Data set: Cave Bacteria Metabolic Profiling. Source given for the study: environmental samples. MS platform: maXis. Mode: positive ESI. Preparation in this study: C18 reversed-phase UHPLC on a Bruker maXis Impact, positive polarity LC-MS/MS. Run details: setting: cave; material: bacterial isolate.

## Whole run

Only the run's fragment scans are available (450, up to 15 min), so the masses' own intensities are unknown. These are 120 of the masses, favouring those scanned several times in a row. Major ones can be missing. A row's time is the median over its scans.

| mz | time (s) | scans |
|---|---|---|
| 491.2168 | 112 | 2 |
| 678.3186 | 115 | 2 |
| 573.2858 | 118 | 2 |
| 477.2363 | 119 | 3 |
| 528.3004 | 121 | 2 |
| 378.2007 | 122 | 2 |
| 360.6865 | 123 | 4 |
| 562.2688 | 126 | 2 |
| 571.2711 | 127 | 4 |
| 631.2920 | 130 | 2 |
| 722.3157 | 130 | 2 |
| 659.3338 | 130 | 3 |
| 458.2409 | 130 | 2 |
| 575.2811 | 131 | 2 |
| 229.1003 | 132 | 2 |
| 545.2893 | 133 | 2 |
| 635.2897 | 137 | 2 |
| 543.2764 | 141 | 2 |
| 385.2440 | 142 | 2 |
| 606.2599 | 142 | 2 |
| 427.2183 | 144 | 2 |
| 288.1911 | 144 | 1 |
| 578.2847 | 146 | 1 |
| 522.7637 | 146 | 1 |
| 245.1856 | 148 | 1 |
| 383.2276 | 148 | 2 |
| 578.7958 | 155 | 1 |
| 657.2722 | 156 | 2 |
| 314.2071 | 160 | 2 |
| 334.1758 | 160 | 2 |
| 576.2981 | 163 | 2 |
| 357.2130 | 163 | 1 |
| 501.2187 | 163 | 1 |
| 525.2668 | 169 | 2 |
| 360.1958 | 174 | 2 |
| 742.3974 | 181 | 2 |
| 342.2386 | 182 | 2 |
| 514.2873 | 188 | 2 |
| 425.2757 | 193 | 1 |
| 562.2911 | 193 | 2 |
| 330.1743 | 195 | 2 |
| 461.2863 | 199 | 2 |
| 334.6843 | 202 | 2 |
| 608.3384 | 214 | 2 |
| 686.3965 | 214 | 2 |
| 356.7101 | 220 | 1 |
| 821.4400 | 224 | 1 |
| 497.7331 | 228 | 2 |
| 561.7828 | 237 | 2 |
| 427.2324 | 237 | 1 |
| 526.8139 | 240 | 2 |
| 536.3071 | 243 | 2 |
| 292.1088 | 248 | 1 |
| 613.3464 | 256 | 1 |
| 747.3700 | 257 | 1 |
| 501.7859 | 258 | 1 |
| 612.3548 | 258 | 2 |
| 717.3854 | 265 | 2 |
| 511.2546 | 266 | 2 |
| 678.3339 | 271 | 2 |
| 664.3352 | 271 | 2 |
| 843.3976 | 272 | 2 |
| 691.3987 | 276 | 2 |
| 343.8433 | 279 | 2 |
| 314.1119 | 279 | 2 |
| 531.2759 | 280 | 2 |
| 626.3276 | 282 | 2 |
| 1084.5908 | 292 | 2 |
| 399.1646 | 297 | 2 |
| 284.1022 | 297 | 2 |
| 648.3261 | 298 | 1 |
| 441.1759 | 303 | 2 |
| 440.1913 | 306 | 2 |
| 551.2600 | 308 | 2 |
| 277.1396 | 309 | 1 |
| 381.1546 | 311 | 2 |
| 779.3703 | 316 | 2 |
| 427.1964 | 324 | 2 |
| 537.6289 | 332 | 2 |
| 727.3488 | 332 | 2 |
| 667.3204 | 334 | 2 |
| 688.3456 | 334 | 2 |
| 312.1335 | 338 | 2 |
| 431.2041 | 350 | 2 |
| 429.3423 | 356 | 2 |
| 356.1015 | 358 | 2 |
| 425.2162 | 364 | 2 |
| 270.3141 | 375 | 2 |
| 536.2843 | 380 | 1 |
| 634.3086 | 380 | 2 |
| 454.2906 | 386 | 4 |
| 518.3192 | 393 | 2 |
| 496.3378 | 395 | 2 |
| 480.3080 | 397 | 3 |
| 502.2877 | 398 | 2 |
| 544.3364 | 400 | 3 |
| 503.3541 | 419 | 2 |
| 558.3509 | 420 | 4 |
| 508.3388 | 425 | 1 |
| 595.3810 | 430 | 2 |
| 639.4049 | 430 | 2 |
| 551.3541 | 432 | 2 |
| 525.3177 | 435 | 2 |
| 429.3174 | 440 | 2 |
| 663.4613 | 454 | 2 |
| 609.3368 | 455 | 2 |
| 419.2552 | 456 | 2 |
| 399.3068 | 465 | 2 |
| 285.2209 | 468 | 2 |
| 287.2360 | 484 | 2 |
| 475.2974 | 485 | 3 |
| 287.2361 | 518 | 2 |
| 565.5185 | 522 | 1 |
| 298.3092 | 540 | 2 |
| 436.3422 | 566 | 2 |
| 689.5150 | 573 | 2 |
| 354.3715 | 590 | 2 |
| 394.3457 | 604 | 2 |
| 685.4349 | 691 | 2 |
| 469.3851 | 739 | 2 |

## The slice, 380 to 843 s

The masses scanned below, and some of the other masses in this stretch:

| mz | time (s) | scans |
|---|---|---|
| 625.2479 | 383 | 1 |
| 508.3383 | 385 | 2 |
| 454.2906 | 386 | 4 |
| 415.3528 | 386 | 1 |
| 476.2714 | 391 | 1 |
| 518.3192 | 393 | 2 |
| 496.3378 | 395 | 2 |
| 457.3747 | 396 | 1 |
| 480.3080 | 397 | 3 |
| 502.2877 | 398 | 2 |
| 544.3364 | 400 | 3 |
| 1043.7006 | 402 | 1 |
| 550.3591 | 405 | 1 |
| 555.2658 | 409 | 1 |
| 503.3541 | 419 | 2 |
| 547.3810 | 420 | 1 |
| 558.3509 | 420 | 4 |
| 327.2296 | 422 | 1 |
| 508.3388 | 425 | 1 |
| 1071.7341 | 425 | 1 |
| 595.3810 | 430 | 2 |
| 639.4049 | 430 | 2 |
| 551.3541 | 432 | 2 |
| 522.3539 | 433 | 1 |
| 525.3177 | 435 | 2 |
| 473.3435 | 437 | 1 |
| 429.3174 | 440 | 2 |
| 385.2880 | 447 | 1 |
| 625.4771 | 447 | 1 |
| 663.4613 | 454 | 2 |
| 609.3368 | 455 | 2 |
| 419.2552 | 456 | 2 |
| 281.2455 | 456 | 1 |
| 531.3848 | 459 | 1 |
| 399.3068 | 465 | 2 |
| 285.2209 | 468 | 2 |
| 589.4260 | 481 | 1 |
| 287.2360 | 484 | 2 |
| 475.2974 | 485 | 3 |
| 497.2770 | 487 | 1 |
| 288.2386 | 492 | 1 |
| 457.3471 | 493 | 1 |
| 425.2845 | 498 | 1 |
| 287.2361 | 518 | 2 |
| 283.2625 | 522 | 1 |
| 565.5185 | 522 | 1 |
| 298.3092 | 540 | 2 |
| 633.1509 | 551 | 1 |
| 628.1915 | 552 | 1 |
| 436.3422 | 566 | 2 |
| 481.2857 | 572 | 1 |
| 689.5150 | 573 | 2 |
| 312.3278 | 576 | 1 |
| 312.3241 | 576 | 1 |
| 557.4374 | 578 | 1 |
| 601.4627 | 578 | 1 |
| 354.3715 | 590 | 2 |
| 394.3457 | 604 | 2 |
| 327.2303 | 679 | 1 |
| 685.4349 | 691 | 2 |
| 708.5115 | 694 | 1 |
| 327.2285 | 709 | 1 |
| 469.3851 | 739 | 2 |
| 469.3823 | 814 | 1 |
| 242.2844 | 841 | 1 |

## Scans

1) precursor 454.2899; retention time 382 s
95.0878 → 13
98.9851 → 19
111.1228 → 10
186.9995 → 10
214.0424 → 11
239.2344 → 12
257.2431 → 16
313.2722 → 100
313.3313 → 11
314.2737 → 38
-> Tentatively the lipid LPE 16:0 (C21H44NO7P, [M+H]+).
Peaks: 98.9851 = H4O4P+ | 186.9995 = C3H8O7P+ | 239.2344 = C16H31O+ | 313.2722 = C19H37O3+

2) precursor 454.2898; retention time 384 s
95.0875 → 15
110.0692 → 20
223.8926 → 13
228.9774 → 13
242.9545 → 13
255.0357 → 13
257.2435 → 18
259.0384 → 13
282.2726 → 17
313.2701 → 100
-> The ion is C21H45NO7P+. A better scan would help confirm this.

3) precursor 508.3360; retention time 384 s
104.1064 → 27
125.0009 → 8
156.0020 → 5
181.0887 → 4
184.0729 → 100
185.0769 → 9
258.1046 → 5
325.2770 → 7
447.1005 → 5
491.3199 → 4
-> Tentative: LPC 17:1 (C25H50NO7P, [M+H]+).
Peaks: 104.1064 = C5H14NO+ | 125.0009 = C2H6O4P+ | 184.0729 = C5H15NO4P+

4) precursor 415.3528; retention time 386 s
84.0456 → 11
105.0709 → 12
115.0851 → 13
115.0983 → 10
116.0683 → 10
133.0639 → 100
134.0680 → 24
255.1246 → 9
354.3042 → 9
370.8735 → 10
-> Formula candidates: C23H47N2O4+ 0.21. By mass alone: 115.0851 C5H11N2O+, 84.0456 C4H6NO+.

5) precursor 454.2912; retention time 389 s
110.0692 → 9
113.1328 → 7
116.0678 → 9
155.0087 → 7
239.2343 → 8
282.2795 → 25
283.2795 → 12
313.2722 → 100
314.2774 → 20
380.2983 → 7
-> [M+H]+ of LPE 16:0, C21H44NO7P (rule-based lipid annotation). The spectrum gives chain length, not branching or attachment site.
Peaks: 113.1328 = C8H17+ | 155.0087 = C3H8O5P+ | 239.2343 = C16H31O+ | 282.2795 = C18H36NO+ | 313.2722 = C19H37O3+

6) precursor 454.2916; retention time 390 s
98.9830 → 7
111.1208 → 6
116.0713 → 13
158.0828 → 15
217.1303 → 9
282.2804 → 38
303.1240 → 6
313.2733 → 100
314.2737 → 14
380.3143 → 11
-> Level 3: LPE 16:0 | C21H44NO7P | [M+H]+.
Peaks: 98.9830 = H4O4P+ | 116.0713 = C5H10NO2+ | 158.0828 = C7H12NO3+ | 282.2804 = C18H36NO+ | 313.2733 = C19H37O3+

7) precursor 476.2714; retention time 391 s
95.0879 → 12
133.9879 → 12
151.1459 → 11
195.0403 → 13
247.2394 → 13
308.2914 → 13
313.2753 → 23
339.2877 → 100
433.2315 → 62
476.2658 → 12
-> Elutes with scan 5, and the two masses fit one molecule, C21H44NO7P, as [M+H]+ there and [M+Na]+ here. Probably LPE 16:0, C21H44NO7P, as [M+Na]+. A better scan would help confirm this.
Peaks: 313.2753 = C19H37O3+ | 339.2877 = C19H40NaO3+ | 433.2315 = C19H39NaO7P+

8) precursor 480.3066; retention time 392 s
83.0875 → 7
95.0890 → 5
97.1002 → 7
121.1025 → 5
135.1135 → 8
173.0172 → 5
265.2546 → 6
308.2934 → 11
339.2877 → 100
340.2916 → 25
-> LPE 18:1, C23H46NO7P, [M+H]+; lysophosphatidylethanolamine by its class-specific fragments. The chain is known only by its carbons and double bonds.
Peaks: 83.0875 = C6H11+ | 97.1002 = C7H13+ | 121.1025 = C9H13+ | 265.2546 = C18H33O+ | 308.2934 = C20H38NO+ | 339.2877 = C21H39O3+

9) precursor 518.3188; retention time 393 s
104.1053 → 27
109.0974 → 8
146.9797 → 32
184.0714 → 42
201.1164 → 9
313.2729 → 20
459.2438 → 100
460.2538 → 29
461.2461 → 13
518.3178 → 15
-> Tentatively the lipid LPC 16:0 (C24H50NO7P, [M+Na]+).
Peaks: 104.1053 = C5H14NO+ | 313.2729 = C19H37O3+ | 459.2438 = C21H41NaO7P+ | 518.3178 = C24H50NNaO7P+ (precursor)

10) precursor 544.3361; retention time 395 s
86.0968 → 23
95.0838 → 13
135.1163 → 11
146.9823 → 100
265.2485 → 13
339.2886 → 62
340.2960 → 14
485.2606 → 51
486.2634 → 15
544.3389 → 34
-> Best ion formula, uncertain: C28H51NO7P+.

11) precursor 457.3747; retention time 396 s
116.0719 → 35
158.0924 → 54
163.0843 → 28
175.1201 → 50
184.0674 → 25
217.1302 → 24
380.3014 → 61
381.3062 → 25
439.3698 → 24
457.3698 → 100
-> By mass alone: 116.0719 C5H10NO2+.

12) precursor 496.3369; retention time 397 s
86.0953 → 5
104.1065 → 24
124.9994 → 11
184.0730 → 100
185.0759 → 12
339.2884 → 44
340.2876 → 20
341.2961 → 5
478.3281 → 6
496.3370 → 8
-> Appears at about the same time as scan 9, and the two masses fit one molecule, C24H50NO7P, as [M+Na]+ there and [M+H]+ here. lysophosphatidylcholine; LPC 16:0; C24H50NO7P; [M+H]+.
Peaks: 86.0953 = C5H12N+ | 104.1065 = C5H14NO+ | 124.9994 = C2H6O4P+ | 184.0730 = C5H15NO4P+ | 339.2884 = C21H39O3+ | 340.2876 = C20H38NO3+ | 478.3281 = C24H49NO6P+ | 496.3370 = C24H51NO7P+ (precursor)

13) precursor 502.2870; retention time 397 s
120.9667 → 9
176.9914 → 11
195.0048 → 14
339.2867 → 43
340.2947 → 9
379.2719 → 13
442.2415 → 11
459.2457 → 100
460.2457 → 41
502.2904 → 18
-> Comes out with scan 8, and together they fit one molecule, C23H46NO7P, as [M+H]+ there and [M+Na]+ here. [M+Na]+ of C23H46NO7P. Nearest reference: LPE 18:1; the fit is partial. Class: lysophosphatidylethanolamine.
Peaks: 120.9667 = C2H2O4P+ | 176.9914 = C3H7NaO5P+ | 459.2457 = C21H41NaO7P+ | 460.2457 = C20H40NNaO7P+ | 502.2904 = C23H46NNaO7P+ (precursor)

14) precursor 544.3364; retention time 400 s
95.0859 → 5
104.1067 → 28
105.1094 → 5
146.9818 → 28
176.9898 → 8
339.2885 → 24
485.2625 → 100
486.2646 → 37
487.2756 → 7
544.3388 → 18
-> Ion C26H52NNaO7P+, likely [M+Na]+ of C26H52NO7P; structure open. Likely class: Glycerophospholipids.
Peaks: 95.0859 = C7H11+ | 104.1067 = C5H14NO+ | 146.9818 = C2H5NaO4P+ | 485.2625 = C23H43NaO7P+ | 487.2756 = C23H45NaO7P+ | 544.3388 = C26H52NNaO7P+ (precursor)

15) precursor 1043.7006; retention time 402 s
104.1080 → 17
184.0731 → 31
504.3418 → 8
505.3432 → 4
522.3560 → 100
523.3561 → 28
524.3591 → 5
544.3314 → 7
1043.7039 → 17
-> Appears at about the same time as scan 14, and together they fit one molecule, C26H52NO7P, as [M+Na]+ there and [2M+H]+ here. So this ion is probably C52H105N2O14P2+.

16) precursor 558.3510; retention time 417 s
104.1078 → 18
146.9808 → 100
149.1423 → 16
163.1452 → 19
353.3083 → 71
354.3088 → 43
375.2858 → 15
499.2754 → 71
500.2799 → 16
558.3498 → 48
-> Tentatively the lipid LPC 19:1 (C27H54NO7P, [M+Na]+).
Peaks: 104.1078 = C5H14NO+ | 146.9808 = C2H5NaO4P+ | 499.2754 = C24H45NaO7P+ | 558.3498 = C27H54NNaO7P+ (precursor)

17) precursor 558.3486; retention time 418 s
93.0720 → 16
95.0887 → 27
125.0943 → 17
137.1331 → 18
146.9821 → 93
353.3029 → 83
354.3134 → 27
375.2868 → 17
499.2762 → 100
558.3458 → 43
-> Tentatively the lipid LPC 19:1 (C27H54NO7P, [M+Na]+). A better scan would help confirm this.
Peaks: 137.1331 = C10H17+ | 146.9821 = C2H5NaO4P+ | 499.2762 = C24H45NaO7P+

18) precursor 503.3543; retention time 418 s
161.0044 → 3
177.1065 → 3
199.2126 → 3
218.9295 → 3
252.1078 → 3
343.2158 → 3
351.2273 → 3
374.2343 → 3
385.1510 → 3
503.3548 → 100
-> Best ion formula, uncertain: C25H52NaO8+. This ion alone may not settle the call.

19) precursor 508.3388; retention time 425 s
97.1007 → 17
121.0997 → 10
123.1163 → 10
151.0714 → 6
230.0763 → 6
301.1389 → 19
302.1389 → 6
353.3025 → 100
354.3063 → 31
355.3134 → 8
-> Formula candidates: C27H46N3O6+ 0.11. By mass alone: 97.1007 C7H13+.

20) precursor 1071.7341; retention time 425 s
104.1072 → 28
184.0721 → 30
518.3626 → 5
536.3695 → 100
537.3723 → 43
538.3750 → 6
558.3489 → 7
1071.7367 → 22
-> Appears at about the same time as scan 16, and together they fit one molecule, C27H54NO7P, as [M+Na]+ there and [2M+H]+ here. So this ion is probably C54H109N2O14P2+.

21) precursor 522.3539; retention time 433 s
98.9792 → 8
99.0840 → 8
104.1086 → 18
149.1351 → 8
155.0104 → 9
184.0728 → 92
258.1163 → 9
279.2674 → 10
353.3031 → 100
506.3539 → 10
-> [M+H]+ of LPC 18:1, C26H52NO7P (rule-based lipid annotation). Double-bond position and branching are not determined.
Peaks: 104.1086 = C5H14NO+ | 155.0104 = C3H8O5P+ | 184.0728 = C5H15NO4P+ | 279.2674 = C19H35O+ | 353.3031 = C22H41O3+

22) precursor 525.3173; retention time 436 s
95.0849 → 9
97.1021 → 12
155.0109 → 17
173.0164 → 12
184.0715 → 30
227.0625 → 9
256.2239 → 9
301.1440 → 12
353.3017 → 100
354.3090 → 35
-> By mass alone: 97.1021 C7H13+.

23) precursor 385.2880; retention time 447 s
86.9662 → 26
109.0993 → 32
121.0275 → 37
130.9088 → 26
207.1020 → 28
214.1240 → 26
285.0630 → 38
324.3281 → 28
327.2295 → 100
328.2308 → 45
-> No confident match or formula.

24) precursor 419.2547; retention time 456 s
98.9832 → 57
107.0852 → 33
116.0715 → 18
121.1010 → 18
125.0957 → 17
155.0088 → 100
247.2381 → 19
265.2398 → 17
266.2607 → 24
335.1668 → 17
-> Best ion formula, uncertain: C21H40O6P+.
Possible structures for C21H39O6P [M+H]+ (probability): CPA(18:1(9Z)/0:0), CCCCCCCCC=CCCCCCCCC(=O)OCC1COP(=O)(O)O1 23% | CPA(18:1(11Z)/0:0), CCCCCCC=CCCCCCCCCCC(=O)OCC1COP(=O)(O)O1 7% | other 70%
Peaks: 98.9832 = H4O4P+ | 107.0852 = C8H11+ | 121.1010 = C9H13+ | 125.0957 = C8H13O+ | 155.0088 = C3H8O5P+

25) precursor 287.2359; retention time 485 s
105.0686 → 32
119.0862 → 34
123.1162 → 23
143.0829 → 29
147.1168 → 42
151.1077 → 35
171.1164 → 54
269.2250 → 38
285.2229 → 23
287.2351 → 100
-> The ion is C20H31O+.
Peaks: 105.0686 = C8H9+ | 119.0862 = C9H11+ | 123.1162 = C9H15+ | 147.1168 = C11H15+ | 171.1164 = C13H15+ | 269.2250 = C20H29+ | 287.2351 = C20H31O+ (precursor)

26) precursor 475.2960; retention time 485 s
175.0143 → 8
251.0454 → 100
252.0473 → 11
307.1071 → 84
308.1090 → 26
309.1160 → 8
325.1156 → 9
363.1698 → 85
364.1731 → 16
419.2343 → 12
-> Ion C28H44O4P+, likely [M+H]+ of C28H43O4P; structure open.
Possible structures for C28H43O4P [M+H]+ (probability): bis(2,4-ditert-butylphenyl) hydrogen phosphate, CC(C)(C)c1ccc(OP(=O)(O)Oc2ccc(C(C)(C)C)cc2C(C)(C)C)c(C(C)(C)C)c1 39% | other 61%
Peaks: 175.0143 = C6H8O4P+ | 251.0454 = C12H12O4P+ | 307.1071 = C16H20O4P+ | 363.1698 = C20H28O4P+ | 419.2343 = C24H36O4P+

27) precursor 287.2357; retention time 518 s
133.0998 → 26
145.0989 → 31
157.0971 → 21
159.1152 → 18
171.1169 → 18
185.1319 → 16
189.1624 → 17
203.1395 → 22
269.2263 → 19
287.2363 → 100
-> The ion is C20H31O+.

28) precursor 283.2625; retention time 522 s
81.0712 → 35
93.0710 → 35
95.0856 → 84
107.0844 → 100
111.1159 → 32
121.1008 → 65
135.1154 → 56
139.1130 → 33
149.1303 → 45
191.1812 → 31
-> Ion C18H35O2+, likely [M+H]+ of C18H34O2; structure open.
Peaks: 81.0712 = C6H9+ | 93.0710 = C7H9+ | 95.0856 = C7H11+ | 107.0844 = C8H11+ | 111.1159 = C8H15+ | 121.1008 = C9H13+ | 135.1154 = C10H15+ | 139.1130 = C9H15O+

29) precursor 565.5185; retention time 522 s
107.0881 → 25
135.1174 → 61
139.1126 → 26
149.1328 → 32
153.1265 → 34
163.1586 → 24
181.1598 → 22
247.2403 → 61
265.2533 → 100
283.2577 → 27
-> Elutes with scan 28, and together they fit one molecule, C18H34O2, as [M+H]+ there and [2M+H]+ here. The ion is then C36H69O4+.
Peaks: 135.1174 = C10H15+ | 139.1126 = C9H15O+ | 149.1328 = C11H17+ | 153.1265 = C10H17O+ | 181.1598 = C12H21O+ | 247.2403 = C18H31+ | 265.2533 = C18H33O+

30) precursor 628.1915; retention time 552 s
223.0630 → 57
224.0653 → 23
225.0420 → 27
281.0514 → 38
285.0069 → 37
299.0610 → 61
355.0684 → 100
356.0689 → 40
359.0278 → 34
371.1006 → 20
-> Formula only (level 4): ion C27H34NO16+; adduct uncertain.
Peaks: 281.0514 = C9H13O10+ | 285.0069 = C7H9O12+ | 299.0610 = C9H15O11+

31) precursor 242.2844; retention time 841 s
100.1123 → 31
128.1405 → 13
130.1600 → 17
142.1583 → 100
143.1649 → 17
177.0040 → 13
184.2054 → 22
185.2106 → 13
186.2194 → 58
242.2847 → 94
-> The ion is C16H36N+. Likely class: Organonitrogen compounds.
Peaks: 100.1123 = C6H14N+ | 130.1600 = C8H20N+ | 142.1583 = C9H20N+ | 184.2054 = C12H26N+ | 242.2847 = C16H36N+ (precursor)

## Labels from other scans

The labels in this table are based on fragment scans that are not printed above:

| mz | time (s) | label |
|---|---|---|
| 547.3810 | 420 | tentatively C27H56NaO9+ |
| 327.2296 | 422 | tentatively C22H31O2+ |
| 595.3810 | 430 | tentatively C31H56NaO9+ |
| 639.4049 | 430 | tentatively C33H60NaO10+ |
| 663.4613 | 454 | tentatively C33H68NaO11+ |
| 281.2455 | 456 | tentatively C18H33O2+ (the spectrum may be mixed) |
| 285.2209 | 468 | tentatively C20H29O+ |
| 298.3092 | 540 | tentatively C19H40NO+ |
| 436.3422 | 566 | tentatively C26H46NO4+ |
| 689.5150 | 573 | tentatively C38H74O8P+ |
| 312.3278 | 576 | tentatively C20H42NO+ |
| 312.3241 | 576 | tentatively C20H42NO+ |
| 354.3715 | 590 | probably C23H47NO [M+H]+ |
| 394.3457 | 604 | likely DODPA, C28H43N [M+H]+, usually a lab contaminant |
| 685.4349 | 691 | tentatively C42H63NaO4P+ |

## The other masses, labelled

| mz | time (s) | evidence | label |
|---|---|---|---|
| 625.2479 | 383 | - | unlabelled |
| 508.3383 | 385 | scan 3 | tentatively LPC 17:1 or an isomer, C25H50NO7P [M+H]+ |
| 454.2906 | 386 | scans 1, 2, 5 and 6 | LPE 16:0, C21H44NO7P [M+H]+ |
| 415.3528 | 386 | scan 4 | unlabelled |
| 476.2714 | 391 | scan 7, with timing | probably [M+Na]+ of the molecule that gives 454.2906 (LPE 16:0) |
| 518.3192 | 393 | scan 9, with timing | probably [M+Na]+ of the molecule that gives 496.3378 (LPC 16:0) |
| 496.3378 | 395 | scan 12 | LPC 16:0, C24H50NO7P [M+H]+ |
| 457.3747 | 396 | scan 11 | unlabelled |
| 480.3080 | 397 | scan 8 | LPE 18:1, C23H46NO7P [M+H]+ |
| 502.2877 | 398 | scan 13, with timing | probably [M+Na]+ of the molecule that gives 480.3080 (LPE 18:1) |
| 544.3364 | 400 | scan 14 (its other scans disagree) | probably C26H52NO7P [M+Na]+ |
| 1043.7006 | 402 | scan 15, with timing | probably [2M+H]+ of the molecule that gives 544.3364 (C26H52NO7P) |
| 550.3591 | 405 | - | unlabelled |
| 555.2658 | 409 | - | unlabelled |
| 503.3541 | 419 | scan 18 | tentatively C25H52NaO8+ |
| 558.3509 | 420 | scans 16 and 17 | tentatively LPC 19:1, C27H54NO7P [M+Na]+ |
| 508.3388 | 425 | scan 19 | unlabelled |
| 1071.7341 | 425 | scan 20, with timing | probably [2M+H]+ of the molecule that gives 558.3509 (tentatively LPC 19:1) |
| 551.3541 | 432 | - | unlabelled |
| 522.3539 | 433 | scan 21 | LPC 18:1, C26H52NO7P [M+H]+ |
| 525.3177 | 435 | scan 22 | unlabelled |
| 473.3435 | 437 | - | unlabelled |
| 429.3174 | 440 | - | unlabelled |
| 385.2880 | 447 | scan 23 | unlabelled |
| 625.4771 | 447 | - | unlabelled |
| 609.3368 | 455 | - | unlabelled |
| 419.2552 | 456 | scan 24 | tentatively C21H40O6P+ |
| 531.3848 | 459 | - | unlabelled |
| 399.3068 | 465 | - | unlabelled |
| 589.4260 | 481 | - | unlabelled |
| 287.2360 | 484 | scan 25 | C20H31O+ |
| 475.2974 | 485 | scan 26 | probably C28H43O4P [M+H]+ |
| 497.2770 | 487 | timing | probably [M+Na]+ of the molecule that gives 475.2974 (C28H43O4P) |
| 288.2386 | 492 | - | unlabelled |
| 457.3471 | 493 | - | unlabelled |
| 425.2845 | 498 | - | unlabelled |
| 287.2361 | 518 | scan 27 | probably C20H31O+ |
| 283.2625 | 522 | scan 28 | probably C18H34O2 [M+H]+ |
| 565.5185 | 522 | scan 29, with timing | probably [2M+H]+ of the molecule that gives 283.2625 (C18H34O2) |
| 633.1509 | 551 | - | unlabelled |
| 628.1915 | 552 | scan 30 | C27H34NO16+ |
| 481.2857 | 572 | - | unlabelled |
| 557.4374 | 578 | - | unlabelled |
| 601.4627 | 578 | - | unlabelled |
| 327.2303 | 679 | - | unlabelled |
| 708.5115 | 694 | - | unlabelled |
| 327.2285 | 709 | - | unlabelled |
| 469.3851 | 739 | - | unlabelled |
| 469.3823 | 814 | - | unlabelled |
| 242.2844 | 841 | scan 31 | C16H36N+ |

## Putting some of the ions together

- At 386 s, 2 masses probably come from one molecule, LPE 16:0 (C21H44NO7P): 454.2906 [M+H]+ and 476.2714 [M+Na]+.
- At 395 s, 2 masses probably come from one molecule, LPC 16:0 (C24H50NO7P): 496.3378 [M+H]+ and 518.3192 [M+Na]+.
- At 397 s, 2 masses probably come from one molecule, LPE 18:1 (C23H46NO7P): 480.3080 [M+H]+ and 502.2877 [M+Na]+.
- At 400 s, 2 masses probably come from one molecule, C26H52NO7P: 544.3364 [M+Na]+ and 1043.7006 [2M+H]+.
- At 420 s, 2 masses probably come from one molecule, tentatively LPC 19:1 (C27H54NO7P): 558.3509 [M+Na]+ and 1071.7341 [2M+H]+.
- At 485 s, 2 masses probably come from one molecule, C28H43O4P: 475.2974 [M+H]+ and 497.2770 [M+Na]+.
- At 522 s, 2 masses probably come from one molecule, C18H34O2: 283.2625 [M+H]+ and 565.5185 [2M+H]+.